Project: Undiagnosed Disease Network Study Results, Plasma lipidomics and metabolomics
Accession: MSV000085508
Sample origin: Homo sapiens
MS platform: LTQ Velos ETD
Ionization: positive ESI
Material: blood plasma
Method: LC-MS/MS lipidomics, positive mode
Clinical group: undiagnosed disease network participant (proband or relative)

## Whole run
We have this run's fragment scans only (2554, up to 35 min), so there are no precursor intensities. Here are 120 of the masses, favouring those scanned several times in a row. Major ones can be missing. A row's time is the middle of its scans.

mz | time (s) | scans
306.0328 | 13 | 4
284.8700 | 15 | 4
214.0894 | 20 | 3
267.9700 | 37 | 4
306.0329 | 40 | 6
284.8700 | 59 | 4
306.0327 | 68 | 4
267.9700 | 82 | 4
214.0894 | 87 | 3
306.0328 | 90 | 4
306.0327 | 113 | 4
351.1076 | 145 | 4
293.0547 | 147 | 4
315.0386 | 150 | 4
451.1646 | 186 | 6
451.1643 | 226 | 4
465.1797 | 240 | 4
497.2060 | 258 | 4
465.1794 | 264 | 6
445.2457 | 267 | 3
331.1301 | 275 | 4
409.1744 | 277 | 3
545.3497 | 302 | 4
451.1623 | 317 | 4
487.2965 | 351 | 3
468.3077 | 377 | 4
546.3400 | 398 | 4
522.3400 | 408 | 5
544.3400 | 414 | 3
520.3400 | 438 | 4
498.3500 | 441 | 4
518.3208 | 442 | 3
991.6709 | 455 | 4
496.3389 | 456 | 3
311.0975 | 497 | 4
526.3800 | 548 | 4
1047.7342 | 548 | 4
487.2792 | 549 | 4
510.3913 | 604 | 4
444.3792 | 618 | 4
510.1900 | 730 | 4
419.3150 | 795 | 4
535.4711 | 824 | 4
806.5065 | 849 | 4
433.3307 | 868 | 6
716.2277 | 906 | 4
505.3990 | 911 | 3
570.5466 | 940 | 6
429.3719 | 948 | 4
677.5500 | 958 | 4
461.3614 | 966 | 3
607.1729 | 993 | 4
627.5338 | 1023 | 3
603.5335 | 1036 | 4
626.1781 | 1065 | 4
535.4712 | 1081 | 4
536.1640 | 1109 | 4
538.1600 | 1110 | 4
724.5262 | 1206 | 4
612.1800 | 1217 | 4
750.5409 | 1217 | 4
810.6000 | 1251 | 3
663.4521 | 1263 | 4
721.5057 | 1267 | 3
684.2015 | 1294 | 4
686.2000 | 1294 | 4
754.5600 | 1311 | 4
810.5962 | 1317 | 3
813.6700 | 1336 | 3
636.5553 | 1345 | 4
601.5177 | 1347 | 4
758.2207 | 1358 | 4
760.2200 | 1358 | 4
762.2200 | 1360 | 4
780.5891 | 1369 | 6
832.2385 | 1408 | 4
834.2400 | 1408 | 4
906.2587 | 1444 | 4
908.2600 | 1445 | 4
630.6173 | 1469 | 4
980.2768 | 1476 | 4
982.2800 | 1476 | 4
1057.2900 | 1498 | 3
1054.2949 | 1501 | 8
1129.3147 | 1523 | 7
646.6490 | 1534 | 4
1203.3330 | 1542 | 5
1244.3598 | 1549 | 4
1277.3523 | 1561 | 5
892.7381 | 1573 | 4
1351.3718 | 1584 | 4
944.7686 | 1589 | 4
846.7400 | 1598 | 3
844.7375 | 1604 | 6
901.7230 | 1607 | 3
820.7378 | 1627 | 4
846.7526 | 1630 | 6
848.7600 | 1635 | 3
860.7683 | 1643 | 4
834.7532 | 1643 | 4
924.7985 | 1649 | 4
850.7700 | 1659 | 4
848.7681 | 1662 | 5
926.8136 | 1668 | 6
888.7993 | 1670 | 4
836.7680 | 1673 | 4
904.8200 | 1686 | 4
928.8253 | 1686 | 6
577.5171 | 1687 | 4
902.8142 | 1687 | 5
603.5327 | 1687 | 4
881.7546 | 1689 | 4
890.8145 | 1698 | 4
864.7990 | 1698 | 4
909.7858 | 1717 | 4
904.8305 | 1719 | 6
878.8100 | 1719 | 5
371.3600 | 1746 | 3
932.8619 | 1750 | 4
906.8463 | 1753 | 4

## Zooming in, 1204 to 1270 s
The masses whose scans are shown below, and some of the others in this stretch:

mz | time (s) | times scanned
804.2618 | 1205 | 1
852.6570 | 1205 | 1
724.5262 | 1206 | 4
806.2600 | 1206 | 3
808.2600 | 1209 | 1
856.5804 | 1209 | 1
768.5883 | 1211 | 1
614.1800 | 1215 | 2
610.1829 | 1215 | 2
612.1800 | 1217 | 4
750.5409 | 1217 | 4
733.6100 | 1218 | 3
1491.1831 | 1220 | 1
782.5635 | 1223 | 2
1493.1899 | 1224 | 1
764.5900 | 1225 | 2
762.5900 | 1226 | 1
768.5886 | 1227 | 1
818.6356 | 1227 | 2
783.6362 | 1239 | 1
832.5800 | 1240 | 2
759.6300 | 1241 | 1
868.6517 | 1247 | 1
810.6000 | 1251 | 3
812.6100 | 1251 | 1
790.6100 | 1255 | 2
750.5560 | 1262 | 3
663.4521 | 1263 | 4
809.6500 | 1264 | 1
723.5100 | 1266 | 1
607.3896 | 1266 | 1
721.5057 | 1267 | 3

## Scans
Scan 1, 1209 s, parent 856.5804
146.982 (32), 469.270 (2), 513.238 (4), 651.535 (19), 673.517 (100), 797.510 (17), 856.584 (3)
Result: A weak lead: PC 40:6, C48H84NO8P, [M+Na]+.
Peak formulas, by exact mass: 856.584 precursor; 797.510 C45H75NaO8P+; 146.982 C2H5NaO4P+

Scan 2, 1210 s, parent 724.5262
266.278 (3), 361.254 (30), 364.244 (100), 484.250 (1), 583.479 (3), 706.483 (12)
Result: Ion formula probably C41H75NO7P+. This scan alone may not settle the call.

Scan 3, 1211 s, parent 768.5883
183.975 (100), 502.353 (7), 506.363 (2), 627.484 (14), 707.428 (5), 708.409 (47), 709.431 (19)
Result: Ion formula probably C44H83NO7P+.

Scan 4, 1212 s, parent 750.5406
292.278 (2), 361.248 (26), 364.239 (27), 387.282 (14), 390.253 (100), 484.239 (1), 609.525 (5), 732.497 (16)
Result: A weak lead: PE 38:4, C43H78NO8P, [M+H-H2O]+. This scan alone may not settle the call.
Peak formulas, by exact mass: 609.525 C41H69O3+; 361.248 C19H38O4P+

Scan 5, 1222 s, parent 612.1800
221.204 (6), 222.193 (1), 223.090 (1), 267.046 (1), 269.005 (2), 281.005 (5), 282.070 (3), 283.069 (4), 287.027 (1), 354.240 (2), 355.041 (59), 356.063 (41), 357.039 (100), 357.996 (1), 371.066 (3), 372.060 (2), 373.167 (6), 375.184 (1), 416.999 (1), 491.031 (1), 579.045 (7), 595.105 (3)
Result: Likely siloxane background ion. This scan alone may not settle the call.

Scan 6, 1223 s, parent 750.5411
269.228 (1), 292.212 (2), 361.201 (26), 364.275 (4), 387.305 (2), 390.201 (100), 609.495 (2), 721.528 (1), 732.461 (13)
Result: Ion formula probably C43H77NO7P+. This scan alone may not settle the call.

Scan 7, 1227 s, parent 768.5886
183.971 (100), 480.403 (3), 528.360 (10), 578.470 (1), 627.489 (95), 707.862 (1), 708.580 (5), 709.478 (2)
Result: Ion formula probably C44H83NO7P+. Much of the strong signal is not assigned to this ion.

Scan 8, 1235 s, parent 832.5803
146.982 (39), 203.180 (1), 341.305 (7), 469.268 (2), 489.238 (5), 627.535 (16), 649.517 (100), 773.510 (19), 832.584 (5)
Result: A weak lead: PC 38:4, C46H84NO8P, [M+Na]+.
Peak formulas, by exact mass: 832.584 precursor; 773.510 C43H75NaO8P+; 489.238 C25H39NaO6P+; 341.305 C21H41O3+; 146.982 C2H5NaO4P+

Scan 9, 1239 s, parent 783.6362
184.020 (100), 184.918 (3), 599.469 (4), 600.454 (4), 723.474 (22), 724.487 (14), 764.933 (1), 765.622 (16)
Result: Ion formula probably C45H88N2O6P+. This scan alone may not settle the call. Much of the strong signal is not assigned to this ion.

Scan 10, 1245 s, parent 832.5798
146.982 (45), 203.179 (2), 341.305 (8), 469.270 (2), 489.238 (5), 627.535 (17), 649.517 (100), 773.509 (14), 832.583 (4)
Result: A weak lead: PC 38:4, C46H84NO8P, [M+Na]+.
Peak formulas, by exact mass: 832.583 precursor; 773.509 C43H75NaO8P+; 489.238 C25H39NaO6P+; 341.305 C21H41O3+; 146.982 C2H5NaO4P+

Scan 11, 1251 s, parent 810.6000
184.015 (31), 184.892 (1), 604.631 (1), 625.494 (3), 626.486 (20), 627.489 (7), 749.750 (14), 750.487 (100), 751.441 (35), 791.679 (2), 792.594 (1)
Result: Ion formula probably C46H85NO8P+. Much of the strong signal is not assigned to this ion.

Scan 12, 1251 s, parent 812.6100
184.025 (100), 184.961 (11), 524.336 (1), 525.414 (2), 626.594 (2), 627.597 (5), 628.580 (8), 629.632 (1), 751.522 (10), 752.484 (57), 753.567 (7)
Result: Ion formula probably C46H87NO8P+. This scan alone may not settle the call.

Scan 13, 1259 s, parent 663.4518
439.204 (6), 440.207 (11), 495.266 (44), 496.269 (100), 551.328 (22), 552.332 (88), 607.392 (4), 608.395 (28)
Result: [M+H]+ of C42H63O4P, probably Tris(2,4-di-tert-butylphenyl)phosphate, CC(C)(C)c1ccc(OP(=O)(Oc2ccc(C(C)(C)C)cc2C(C)(C)C)Oc2ccc(C(C)(C)C)cc2C(C)(C)C)c(C(C)(C)C)c1.

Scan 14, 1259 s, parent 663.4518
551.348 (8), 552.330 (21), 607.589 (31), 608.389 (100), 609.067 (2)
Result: Ion formula C42H64O4P+; adduct and structure open. This scan alone may not settle the call. Much of the strong signal is not assigned to this ion.

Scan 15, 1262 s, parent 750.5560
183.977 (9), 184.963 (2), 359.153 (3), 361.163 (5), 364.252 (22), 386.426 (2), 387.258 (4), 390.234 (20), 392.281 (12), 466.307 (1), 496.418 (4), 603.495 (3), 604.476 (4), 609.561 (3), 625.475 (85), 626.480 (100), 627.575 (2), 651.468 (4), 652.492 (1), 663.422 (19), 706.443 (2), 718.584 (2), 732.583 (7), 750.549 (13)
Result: Formula candidates: C40H82NO7P2+, score 0.30.

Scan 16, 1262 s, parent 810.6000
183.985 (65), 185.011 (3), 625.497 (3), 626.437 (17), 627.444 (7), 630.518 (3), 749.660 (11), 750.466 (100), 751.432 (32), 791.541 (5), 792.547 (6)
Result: Ion formula probably C46H85NO8P+. Much of the strong signal is not assigned to this ion.

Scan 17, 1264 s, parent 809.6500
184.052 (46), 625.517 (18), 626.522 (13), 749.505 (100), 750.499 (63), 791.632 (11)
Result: Ion formula probably C47H90N2O6P+. This scan alone may not settle the call. Much of the strong signal is not assigned to this ion.

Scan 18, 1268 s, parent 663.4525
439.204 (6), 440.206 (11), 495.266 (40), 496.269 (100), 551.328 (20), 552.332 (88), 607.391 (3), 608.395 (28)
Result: [M+H]+ of C42H63O4P, probably Tris(2,4-di-tert-butylphenyl)phosphate, CC(C)(C)c1ccc(OP(=O)(Oc2ccc(C(C)(C)C)cc2C(C)(C)C)Oc2ccc(C(C)(C)C)cc2C(C)(C)C)c(C(C)(C)C)c1.

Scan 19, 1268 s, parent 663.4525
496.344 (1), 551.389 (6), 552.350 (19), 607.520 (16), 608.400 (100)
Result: [M+H]+ of C42H63O4P, probably Tris(2,4-di-tert-butylphenyl)phosphate, CC(C)(C)c1ccc(OP(=O)(Oc2ccc(C(C)(C)C)cc2C(C)(C)C)Oc2ccc(C(C)(C)C)cc2C(C)(C)C)c(C(C)(C)C)c1. This scan alone may not settle the call.
Chance of each structure for C42H63O4P [M+H]+: Tris(2,4-di-tert-butylphenyl)phosphate, CC(C)(C)c1ccc(OP(=O)(Oc2ccc(C(C)(C)C)cc2C(C)(C)C)Oc2ccc(C(C)(C)C)cc2C(C)(C)C)c(C(C)(C)C)c1 78%; other 22%
Peak formulas, by exact mass: 608.400 C38H57O4P+•

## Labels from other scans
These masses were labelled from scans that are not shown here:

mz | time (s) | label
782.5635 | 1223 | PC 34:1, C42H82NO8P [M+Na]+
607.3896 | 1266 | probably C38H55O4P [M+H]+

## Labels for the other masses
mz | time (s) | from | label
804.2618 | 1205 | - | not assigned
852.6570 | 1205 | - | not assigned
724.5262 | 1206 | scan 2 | tentatively C41H75NO7P+
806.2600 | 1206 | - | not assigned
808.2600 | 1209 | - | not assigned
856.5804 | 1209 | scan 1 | tentatively PC 40:6, C48H84NO8P [M+Na]+
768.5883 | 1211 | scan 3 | tentatively C44H83NO7P+
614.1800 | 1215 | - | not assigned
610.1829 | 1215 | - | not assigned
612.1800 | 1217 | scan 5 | probably a siloxane background ion
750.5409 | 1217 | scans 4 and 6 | tentatively PE 38:4, C43H78NO8P [M+H-H2O]+
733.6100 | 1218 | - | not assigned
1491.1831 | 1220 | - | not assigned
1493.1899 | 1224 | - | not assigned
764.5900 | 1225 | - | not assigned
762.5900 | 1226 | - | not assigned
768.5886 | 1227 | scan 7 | tentatively C44H83NO7P+ (the spectrum may be mixed)
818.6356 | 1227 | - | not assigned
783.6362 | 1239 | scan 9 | tentatively C45H88N2O6P+ (the spectrum may be mixed)
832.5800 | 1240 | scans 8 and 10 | tentatively PC 38:4, C46H84NO8P [M+Na]+
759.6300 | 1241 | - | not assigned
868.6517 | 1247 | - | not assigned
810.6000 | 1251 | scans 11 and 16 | tentatively C46H85NO8P+ (the spectrum may be mixed)
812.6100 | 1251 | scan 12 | tentatively C46H87NO8P+
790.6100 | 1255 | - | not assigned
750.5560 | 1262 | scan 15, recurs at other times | not assigned (perhaps background, or a peak's tail)
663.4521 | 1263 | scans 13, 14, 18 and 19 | likely Tris(2,4-di-tert-butylphenyl)phosphate, C42H63O4P [M+H]+, usually a lab contaminant
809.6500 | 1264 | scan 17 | tentatively C47H90N2O6P+ (the spectrum may be mixed)
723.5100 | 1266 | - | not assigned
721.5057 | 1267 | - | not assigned